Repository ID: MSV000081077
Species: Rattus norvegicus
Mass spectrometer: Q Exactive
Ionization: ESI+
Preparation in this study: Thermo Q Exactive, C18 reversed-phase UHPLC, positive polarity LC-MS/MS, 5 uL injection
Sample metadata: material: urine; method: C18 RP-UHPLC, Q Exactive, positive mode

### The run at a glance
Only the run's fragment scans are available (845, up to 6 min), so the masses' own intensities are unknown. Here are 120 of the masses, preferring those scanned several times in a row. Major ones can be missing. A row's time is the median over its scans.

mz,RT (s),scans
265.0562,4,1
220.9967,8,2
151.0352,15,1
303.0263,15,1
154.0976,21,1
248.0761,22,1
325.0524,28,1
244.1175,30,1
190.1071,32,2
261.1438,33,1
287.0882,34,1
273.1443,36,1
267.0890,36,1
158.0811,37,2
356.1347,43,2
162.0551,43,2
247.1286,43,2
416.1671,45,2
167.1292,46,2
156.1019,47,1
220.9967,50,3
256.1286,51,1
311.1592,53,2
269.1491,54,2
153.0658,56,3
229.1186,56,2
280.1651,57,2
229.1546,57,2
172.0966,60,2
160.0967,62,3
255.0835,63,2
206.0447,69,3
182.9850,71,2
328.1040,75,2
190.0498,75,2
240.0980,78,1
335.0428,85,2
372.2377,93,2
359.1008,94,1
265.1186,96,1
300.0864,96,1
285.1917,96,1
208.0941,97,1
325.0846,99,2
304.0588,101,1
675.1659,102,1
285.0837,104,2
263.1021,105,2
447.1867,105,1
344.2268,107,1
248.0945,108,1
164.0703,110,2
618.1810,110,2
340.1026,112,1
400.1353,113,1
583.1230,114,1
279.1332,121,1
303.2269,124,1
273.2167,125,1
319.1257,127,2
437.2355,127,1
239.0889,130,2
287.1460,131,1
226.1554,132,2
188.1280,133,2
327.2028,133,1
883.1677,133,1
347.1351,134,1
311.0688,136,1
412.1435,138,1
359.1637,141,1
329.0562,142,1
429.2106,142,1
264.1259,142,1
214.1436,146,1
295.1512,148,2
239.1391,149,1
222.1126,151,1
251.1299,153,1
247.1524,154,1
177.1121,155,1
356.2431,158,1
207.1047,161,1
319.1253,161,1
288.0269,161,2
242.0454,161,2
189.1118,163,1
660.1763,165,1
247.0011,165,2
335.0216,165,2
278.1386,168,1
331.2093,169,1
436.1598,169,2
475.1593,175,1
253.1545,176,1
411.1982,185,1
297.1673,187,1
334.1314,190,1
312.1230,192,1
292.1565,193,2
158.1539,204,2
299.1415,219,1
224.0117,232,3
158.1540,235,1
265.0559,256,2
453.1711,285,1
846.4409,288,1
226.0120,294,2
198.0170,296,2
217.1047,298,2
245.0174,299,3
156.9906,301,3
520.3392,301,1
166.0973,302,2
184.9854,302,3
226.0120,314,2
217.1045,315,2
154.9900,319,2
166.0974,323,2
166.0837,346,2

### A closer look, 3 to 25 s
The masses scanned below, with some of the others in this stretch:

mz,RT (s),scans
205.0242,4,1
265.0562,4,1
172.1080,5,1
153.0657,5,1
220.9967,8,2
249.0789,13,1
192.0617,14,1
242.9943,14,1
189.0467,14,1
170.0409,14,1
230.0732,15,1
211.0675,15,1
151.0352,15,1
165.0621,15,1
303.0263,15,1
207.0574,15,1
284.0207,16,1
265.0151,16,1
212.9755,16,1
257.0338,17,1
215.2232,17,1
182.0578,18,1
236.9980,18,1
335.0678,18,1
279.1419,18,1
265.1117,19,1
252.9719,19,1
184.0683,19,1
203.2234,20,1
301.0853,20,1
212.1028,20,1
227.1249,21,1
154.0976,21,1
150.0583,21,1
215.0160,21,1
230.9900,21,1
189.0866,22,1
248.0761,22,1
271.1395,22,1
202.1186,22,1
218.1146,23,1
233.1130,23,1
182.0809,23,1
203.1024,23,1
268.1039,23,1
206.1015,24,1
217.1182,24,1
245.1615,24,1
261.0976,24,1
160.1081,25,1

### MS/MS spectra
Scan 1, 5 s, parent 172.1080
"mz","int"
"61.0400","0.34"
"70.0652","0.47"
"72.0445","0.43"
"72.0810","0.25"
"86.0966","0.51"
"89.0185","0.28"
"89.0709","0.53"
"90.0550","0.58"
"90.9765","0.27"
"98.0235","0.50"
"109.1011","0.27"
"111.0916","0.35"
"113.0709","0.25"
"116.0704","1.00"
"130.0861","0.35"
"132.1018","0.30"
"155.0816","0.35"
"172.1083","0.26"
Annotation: Likely formula C7H13N3O2 ([M+H]+, ion C7H14N3O2+). Confidence 0.79.
Peak assignments: m/z 70.0652 C4H8N+; m/z 72.0445 C3H6NO+; m/z 72.0810 C4H10N+; m/z 86.0966 C5H12N+ (loss of C2H2N2O2); m/z 89.0709 C3H9N2O+ (loss of C4H5NO); m/z 90.0550 C3H8NO2+ (loss of C4H6N2); m/z 98.0235 C4H4NO2+ (loss of C3H10N2); m/z 111.0916 C6H11N2+ (loss of CH3NO2); m/z 113.0709 C5H9N2O+ (loss of C2H5NO); m/z 116.0704 C5H10NO2+ (loss of C2H4N2); m/z 130.0861 C6H12NO2+ (loss of CH2N2); m/z 132.1018 C6H14NO2+ (loss of CN2); m/z 155.0816 C7H11N2O2+ (loss of NH3); m/z 172.1083 C7H14N3O2+ precursor

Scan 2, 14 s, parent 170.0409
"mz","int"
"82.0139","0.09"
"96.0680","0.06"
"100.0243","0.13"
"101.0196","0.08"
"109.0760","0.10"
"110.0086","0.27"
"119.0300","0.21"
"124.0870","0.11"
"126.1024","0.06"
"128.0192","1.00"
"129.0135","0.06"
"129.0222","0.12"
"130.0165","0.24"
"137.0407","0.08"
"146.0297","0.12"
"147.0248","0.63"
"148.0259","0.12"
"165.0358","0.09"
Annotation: No confident match or formula.

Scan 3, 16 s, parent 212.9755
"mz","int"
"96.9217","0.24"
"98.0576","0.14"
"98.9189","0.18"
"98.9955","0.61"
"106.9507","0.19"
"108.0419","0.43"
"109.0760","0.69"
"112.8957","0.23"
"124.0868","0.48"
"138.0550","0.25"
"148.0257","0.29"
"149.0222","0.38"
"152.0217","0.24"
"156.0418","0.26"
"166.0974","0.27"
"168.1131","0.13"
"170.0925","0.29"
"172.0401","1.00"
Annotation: No annotation.

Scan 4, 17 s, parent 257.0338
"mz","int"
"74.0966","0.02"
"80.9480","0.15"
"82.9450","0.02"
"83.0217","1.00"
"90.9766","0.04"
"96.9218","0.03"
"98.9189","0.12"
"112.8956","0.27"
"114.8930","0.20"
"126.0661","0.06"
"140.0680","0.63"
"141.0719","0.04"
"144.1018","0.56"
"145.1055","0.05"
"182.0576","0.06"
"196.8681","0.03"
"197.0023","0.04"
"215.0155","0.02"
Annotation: Small ions: 126.0661 C5H8N3O+.

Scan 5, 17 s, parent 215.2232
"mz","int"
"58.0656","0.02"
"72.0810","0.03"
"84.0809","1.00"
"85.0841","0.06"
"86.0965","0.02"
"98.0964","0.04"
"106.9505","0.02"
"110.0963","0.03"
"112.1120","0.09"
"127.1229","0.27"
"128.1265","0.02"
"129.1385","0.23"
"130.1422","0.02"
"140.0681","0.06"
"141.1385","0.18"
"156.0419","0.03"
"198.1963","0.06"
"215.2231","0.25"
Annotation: Likely formula C11H26N4 ([M+H]+, ion C11H27N4+). Confidence 0.97.
Ranked candidates for C11H26N4 [M+H]+: C=NCCCNCCCCNCCCN 23%; 1,4,8,12-tetrazacyclopentadecane, C1CNCCCNCCNCCCNC1 6%; 1,4,7,11-tetrazacyclopentadecane, C1CCNCCNCCNCCCNC1 4%; other 67%
Peak assignments: m/z 84.0809 C5H10N+; m/z 112.1120 C7H14N+; m/z 127.1229 C7H15N2+ (loss of C4H12N2); m/z 129.1385 C7H17N2+ (loss of C4H10N2); m/z 141.1385 C8H17N2+ (loss of C3H10N2); m/z 198.1963 C11H24N3+ (loss of NH3); m/z 215.2231 C11H27N4+ precursor

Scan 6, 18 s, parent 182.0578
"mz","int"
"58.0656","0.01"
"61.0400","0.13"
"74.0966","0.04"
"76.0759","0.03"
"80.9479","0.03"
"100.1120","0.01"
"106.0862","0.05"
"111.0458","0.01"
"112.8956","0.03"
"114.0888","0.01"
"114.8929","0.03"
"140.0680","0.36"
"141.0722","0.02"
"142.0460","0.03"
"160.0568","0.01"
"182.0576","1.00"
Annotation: Small ions: 106.0862 C4H12NO2+, 76.0759 C3H10NO+, 74.0966 C4H12N+.

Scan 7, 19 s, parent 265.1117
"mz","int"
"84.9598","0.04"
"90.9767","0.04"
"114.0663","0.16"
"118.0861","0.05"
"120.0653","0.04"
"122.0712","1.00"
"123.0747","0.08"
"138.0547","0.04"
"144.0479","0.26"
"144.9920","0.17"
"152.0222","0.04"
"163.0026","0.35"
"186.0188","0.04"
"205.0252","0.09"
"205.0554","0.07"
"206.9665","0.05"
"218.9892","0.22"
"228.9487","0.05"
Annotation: The ion is C12H17N4OS+. Confidence 0.98.
Peak assignments: m/z 114.0663 C4H8N3O+; m/z 122.0712 C6H8N3+; m/z 144.0479 C6H10NOS+

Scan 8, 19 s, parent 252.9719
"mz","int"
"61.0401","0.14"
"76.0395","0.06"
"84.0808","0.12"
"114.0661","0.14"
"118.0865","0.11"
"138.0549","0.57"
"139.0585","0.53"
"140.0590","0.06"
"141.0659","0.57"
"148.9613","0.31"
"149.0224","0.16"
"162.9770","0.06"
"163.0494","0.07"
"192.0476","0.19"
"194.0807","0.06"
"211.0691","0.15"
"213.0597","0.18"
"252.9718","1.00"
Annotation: No annotation.

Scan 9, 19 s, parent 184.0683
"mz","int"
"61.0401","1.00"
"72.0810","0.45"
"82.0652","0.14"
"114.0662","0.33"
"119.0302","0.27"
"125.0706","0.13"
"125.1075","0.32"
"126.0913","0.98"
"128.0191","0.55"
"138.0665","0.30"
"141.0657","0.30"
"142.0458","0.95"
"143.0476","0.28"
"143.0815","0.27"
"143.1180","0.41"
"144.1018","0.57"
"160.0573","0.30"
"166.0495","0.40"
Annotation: Small ions: 114.0662 C4H8N3O+.

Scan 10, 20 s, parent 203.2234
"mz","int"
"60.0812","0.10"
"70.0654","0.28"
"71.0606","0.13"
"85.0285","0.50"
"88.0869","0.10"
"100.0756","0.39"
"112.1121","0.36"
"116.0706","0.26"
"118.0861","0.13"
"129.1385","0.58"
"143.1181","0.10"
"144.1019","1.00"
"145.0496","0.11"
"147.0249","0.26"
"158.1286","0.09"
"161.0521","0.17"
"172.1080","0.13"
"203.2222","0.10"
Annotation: The ion is C10H27N4+. A better scan would help confirm this. Some main peaks are unassigned, so the spectrum may be mixed.

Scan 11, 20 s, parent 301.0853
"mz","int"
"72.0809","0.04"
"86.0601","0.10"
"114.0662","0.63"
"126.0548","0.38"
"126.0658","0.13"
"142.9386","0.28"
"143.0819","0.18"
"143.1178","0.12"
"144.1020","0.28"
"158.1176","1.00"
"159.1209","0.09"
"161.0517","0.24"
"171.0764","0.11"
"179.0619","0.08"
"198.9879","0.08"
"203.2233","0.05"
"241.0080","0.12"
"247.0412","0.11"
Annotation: Small ions: 171.0764 C7H11N2O3+, 158.1176 C8H16NO2+, 144.1020 C7H14NO2+, 143.1178 C7H15N2O+, 143.0819 C6H11N2O2+, 126.0548 C6H8NO2+, 86.0601 C4H8NO+.

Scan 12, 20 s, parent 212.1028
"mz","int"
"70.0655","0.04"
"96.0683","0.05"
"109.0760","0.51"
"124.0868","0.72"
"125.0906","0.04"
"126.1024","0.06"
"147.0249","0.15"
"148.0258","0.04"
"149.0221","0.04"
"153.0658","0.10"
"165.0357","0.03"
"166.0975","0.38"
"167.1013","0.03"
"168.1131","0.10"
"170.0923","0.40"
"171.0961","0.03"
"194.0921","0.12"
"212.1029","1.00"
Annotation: Formula C9H13N3O3, ion [M+H]+. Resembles N-Acetyl-3-methylhistidine (n1cc(CC(NC(C)=O)C(=O)O)n(C)c1) but not peak for peak; possibly an isomer.
Peak assignments: m/z 109.0760 C6H9N2+; m/z 124.0868 C6H10N3+ (loss of C3H4O3); m/z 126.1024 C6H12N3+ (loss of C3H2O3); m/z 153.0658 C7H9N2O2+ (loss of C2H5NO); m/z 166.0975 C8H12N3O+ (loss of CH2O2); m/z 168.1131 C8H14N3O+ (loss of CO2); m/z 170.0923 C7H12N3O2+ (loss of C2H2O); m/z 194.0921 C9H12N3O2+ (loss of H2O); m/z 212.1029 C9H14N3O3+ precursor

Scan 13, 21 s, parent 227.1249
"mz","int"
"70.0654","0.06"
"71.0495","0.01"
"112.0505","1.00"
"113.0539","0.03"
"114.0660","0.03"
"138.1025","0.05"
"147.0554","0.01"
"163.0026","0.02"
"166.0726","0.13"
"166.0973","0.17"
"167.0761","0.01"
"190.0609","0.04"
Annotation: Best ion formula, uncertain: C8H15N6O2+. This spectrum alone may not be enough to confirm it. Confidence 0.74.
Ranked candidates for C4H7N3O [2M+H]+: Creatinine, CN1CC(=O)NC1=N 22%; other 78%
Peak assignments: m/z 70.0654 C4H8N+; m/z 112.0505 C4H6N3O+; m/z 138.1025 C7H12N3+ (loss of CH3N3O2); m/z 166.0726 C6H8N5O+ (loss of C2H7NO)

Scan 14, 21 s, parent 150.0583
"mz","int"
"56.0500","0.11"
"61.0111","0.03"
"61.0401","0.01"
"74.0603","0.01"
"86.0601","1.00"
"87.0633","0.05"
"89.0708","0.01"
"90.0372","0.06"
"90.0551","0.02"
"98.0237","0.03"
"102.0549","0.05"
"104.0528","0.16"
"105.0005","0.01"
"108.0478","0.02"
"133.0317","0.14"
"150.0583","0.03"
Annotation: [M+H]+ of C5H11NO2S; best candidate, uncertain: Methionine, CSCCC(N)C(=O)O. Confidence 0.56.
Ranked candidates for C5H11NO2S [M+H]+: Methionine, CSCCC(N)C(=O)O 56%; other 44%
Peak assignments: m/z 56.0500 C3H6N+ (loss of C2H6O2S); m/z 86.0601 C4H8NO+ (loss of CH4OS); m/z 90.0372 C3H8NS+ (loss of C2H4O2); m/z 102.0549 C4H8NO2+ (loss of CH4S); m/z 104.0528 C4H10NS+ (loss of CH2O2); m/z 133.0317 C5H9O2S+ (loss of NH3); m/z 150.0583 C5H12NO2S+ precursor

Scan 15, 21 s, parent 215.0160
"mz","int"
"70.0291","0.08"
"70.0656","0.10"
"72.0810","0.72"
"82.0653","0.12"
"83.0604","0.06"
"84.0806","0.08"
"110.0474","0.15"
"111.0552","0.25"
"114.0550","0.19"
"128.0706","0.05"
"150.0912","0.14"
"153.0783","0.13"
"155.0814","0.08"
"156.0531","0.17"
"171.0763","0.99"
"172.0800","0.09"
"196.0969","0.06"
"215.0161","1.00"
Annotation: Not annotated.

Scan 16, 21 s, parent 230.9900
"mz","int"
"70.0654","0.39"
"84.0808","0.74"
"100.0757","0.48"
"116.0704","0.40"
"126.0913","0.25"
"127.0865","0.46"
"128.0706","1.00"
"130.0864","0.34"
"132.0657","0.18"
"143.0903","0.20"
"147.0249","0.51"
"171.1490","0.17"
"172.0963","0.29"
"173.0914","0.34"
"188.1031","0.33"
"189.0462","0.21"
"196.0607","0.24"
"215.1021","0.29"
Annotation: No confident match or formula.

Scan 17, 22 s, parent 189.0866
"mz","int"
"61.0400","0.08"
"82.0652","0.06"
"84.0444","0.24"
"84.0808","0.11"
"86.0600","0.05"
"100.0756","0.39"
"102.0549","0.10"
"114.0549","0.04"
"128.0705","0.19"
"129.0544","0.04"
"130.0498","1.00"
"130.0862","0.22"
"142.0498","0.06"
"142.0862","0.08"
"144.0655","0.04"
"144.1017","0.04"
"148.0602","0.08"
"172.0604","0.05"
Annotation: Likely formula C7H12N2O4 ([M+H]+, ion C7H13N2O4+). Confidence 0.96.
Peak assignments: m/z 82.0652 C5H8N+; m/z 84.0444 C4H6NO+; m/z 84.0808 C5H10N+; m/z 86.0600 C4H8NO+; m/z 100.0756 C5H10NO+ (loss of C2H3NO3); m/z 102.0549 C4H8NO2+ (loss of C3H5NO2); m/z 114.0549 C5H8NO2+ (loss of C2H5NO2); m/z 128.0705 C6H10NO2+ (loss of CH3NO2); m/z 130.0498 C5H8NO3+ (loss of C2H5NO); m/z 130.0862 C6H12NO2+ (loss of CHNO2); m/z 142.0498 C6H8NO3+ (loss of CH5NO); m/z 144.0655 C6H10NO3+ (loss of CH3NO); m/z 148.0602 C5H10NO4+ (loss of C2H3N); m/z 172.0604 C7H10NO4+ (loss of NH3)

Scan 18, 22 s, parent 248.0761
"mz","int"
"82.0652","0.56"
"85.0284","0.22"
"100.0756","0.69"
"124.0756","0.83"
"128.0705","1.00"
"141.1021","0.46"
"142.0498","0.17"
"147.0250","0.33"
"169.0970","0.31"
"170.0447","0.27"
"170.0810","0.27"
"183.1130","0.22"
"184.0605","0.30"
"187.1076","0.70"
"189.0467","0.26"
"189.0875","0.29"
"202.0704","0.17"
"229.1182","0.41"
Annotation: Best ion formula, uncertain: C9H14NO7+. Confidence 0.76.
Peak assignments: m/z 82.0652 C5H8N+; m/z 85.0284 C4H5O2+; m/z 100.0756 C5H10NO+; m/z 124.0756 C7H10NO+; m/z 128.0705 C6H10NO2+; m/z 142.0498 C6H8NO3+; m/z 170.0447 C7H8NO4+ (loss of C2H6O3); m/z 170.0810 C8H12NO3+ (loss of CH2O4); m/z 184.0605 C8H10NO4+ (loss of CH2O2 + H2O); m/z 202.0704 C8H12NO5+ (loss of CH2O2)

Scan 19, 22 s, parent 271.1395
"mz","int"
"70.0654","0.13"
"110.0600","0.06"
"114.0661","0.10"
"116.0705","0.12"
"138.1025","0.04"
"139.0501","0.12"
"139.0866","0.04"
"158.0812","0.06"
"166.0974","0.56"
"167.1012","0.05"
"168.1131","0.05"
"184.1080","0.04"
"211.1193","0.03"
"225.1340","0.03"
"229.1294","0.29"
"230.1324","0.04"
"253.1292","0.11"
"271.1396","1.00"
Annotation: Likely formula C11H18N4O4 ([M+H]+, ion C11H19N4O4+). Confidence 0.97.
Ranked candidates for C11H18N4O4 [M+H]+: CC(=O)NC(CCCN=C1NC(=O)C(C)N1)C(=O)O (in silico) 17%; other 83%
Peak assignments: m/z 70.0654 C4H8N+; m/z 110.0600 C6H8NO+; m/z 114.0661 C4H8N3O+; m/z 116.0705 C5H10NO2+; m/z 138.1025 C7H12N3+; m/z 139.0501 C6H7N2O2+; m/z 139.0866 C7H11N2O+; m/z 158.0812 C7H12NO3+; m/z 166.0974 C8H12N3O+; m/z 168.1131 C8H14N3O+; m/z 184.1080 C8H14N3O2+ (loss of C3H5NO2); m/z 211.1193 C9H15N4O2+ (loss of C2H4O2); m/z 225.1340 C10H17N4O2+ (loss of CH2O2); m/z 229.1294 C9H17N4O3+ (loss of C2H2O); m/z 253.1292 C11H17N4O3+ (loss of H2O); m/z 271.1396 C11H19N4O4+ precursor

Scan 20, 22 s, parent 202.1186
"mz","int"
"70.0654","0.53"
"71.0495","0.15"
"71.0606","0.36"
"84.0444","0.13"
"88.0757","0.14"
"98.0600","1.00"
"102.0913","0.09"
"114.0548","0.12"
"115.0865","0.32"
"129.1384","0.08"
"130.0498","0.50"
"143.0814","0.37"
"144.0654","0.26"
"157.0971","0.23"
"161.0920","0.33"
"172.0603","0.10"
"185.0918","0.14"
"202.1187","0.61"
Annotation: The ion is C8H16N3O3+. Confidence 1.00.
Peak assignments: m/z 70.0654 C4H8N+; m/z 71.0495 C4H7O+; m/z 71.0606 C3H7N2+; m/z 84.0444 C4H6NO+; m/z 88.0757 C4H10NO+; m/z 98.0600 C5H8NO+; m/z 102.0913 C5H12NO+; m/z 114.0548 C5H8NO2+ (loss of C3H8N2O); m/z 115.0865 C5H11N2O+ (loss of C3H5NO2); m/z 130.0498 C5H8NO3+ (loss of C3H8N2); m/z 143.0814 C6H11N2O2+ (loss of C2H5NO); m/z 144.0654 C6H10NO3+ (loss of C2H6N2); m/z 157.0971 C7H13N2O2+ (loss of CH3NO); m/z 161.0920 C6H13N2O3+ (loss of C2H3N); m/z 185.0918 C8H13N2O3+ (loss of NH3); m/z 202.1187 C8H16N3O3+ precursor

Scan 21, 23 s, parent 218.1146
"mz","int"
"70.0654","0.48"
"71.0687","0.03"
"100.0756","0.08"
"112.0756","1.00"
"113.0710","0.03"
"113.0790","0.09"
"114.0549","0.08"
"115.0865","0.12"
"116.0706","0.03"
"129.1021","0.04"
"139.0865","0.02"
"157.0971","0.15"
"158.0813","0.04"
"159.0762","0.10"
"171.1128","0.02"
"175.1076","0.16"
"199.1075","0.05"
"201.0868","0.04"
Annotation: Tentatively Acetylcitrulline, CC(=O)NC(CCCNC(N)=O)C(=O)O or a related isomer (C8H15N3O4, [M+H]+). Confidence 0.69. Likely class: Carboxylic acids and derivatives.
Ranked candidates for C8H15N3O4 [M+H]+: Acetylcitrulline, CC(=O)NC(CCCNC(N)=O)C(=O)O 14%; other 86%
Peak assignments: m/z 70.0654 C4H8N+; m/z 100.0756 C5H10NO+; m/z 112.0756 C6H10NO+; m/z 114.0549 C5H8NO2+; m/z 115.0865 C5H11N2O+; m/z 129.1021 C6H13N2O+ (loss of C2H3NO3); m/z 157.0971 C7H13N2O2+ (loss of CH3NO2); m/z 159.0762 C6H11N2O3+ (loss of C2H5NO); m/z 175.1076 C7H15N2O3+ (loss of HNCO); m/z 201.0868 C8H13N2O4+ (loss of NH3)

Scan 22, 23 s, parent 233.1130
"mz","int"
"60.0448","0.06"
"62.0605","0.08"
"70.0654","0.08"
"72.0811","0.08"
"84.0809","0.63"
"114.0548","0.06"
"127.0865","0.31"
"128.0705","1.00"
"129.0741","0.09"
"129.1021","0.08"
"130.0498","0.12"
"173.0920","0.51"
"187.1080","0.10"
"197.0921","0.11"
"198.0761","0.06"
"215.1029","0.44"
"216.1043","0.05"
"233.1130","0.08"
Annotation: Likely formula C9H16N2O5 ([M+H]+, ion C9H17N2O5+). Confidence 0.99.
Ranked candidates for C9H16N2O5 [M+H]+: 2-acetamido-5-(2-hydroxyethylamino)-5-oxopentanoic acid, CC(=O)NC(CCC(=O)NCCO)C(=O)O (in silico) 19%; other 81%
Peak assignments: m/z 60.0448 C2H6NO+; m/z 62.0605 C2H8NO+; m/z 70.0654 C4H8N+; m/z 72.0811 C4H10N+; m/z 84.0809 C5H10N+; m/z 114.0548 C5H8NO2+; m/z 127.0865 C6H11N2O+; m/z 128.0705 C6H10NO2+; m/z 129.1021 C6H13N2O+; m/z 130.0498 C5H8NO3+; m/z 173.0920 C7H13N2O3+ (loss of C2H4O2); m/z 187.1080 C8H15N2O3+ (loss of CH2O2); m/z 197.0921 C9H13N2O3+ (loss of 2 H2O); m/z 198.0761 C9H12NO4+ (loss of H2O + NH3); m/z 215.1029 C9H15N2O4+ (loss of H2O); m/z 233.1130 C9H17N2O5+ precursor

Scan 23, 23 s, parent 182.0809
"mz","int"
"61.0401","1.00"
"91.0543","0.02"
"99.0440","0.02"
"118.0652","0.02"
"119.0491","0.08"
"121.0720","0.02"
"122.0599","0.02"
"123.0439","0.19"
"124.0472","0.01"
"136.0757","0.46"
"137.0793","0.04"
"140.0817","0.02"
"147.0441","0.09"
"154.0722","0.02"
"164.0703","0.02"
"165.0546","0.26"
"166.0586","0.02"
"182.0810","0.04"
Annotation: The ion is C9H12NO3+. Some main peaks are unassigned, so the spectrum may be mixed.

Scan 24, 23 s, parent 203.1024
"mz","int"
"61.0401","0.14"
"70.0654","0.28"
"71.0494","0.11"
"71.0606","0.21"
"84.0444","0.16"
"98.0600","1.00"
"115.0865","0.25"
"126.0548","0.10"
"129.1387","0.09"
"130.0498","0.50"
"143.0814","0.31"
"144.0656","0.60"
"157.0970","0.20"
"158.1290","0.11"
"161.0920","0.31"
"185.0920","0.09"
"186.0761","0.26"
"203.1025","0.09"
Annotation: Likely formula C8H14N2O4 ([M+H]+, ion C8H15N2O4+). Confidence 0.96.
Peak assignments: m/z 70.0654 C4H8N+; m/z 71.0494 C4H7O+; m/z 71.0606 C3H7N2+; m/z 84.0444 C4H6NO+; m/z 98.0600 C5H8NO+; m/z 115.0865 C5H11N2O+ (loss of C3H4O3); m/z 126.0548 C6H8NO2+ (loss of C2H7NO2); m/z 130.0498 C5H8NO3+ (loss of C3H7NO); m/z 143.0814 C6H11N2O2+ (loss of C2H4O2); m/z 144.0656 C6H10NO3+ (loss of C2H5NO); m/z 157.0970 C7H13N2O2+ (loss of CH2O2); m/z 161.0920 C6H13N2O3+ (loss of C2H2O); m/z 185.0920 C8H13N2O3+ (loss of H2O); m/z 186.0761 C8H12NO4+ (loss of NH3); m/z 203.1025 C8H15N2O4+ precursor

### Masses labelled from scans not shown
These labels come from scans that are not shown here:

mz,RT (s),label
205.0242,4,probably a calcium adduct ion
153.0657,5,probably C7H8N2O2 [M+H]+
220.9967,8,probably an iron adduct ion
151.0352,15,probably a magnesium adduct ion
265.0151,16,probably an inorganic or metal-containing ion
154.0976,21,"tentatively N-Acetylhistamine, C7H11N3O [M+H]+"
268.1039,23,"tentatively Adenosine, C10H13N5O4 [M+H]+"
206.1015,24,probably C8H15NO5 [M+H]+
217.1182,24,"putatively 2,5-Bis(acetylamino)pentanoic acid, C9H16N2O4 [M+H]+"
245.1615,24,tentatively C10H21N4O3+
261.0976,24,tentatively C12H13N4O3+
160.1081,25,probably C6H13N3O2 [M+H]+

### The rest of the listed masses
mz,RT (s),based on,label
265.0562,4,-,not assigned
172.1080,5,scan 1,probably C7H13N3O2 [M+H]+
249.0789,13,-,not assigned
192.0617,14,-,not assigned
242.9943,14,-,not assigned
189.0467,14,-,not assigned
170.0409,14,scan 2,not assigned
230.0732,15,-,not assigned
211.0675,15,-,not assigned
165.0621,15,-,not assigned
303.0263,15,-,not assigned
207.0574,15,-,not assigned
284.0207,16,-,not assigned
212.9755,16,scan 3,not assigned
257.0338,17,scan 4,not assigned
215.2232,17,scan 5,probably C11H26N4 [M+H]+
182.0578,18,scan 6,not assigned
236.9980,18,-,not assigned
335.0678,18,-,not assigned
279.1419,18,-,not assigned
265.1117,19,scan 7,C12H17N4OS+
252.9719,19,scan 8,not assigned
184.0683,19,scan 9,not assigned
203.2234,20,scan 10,probably C10H27N4+ (the spectrum may be mixed)
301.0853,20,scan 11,not assigned
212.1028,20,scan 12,"tentatively N-Acetyl-3-methylhistidine or an isomer, C9H13N3O3 [M+H]+"
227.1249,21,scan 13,tentatively C8H15N6O2+
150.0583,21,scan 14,"tentatively Methionine, C5H11NO2S [M+H]+"
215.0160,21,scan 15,not assigned
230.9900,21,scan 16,not assigned
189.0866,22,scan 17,probably C7H12N2O4 [M+H]+
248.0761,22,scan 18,tentatively C9H14NO7+
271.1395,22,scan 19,probably C11H18N4O4 [M+H]+
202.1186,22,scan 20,C8H16N3O3+
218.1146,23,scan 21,"tentatively Acetylcitrulline or an isomer, C8H15N3O4 [M+H]+"
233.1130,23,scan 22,probably C9H16N2O5 [M+H]+
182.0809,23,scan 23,probably C9H12NO3+ (the spectrum may be mixed)
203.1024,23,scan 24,probably C8H14N2O4 [M+H]+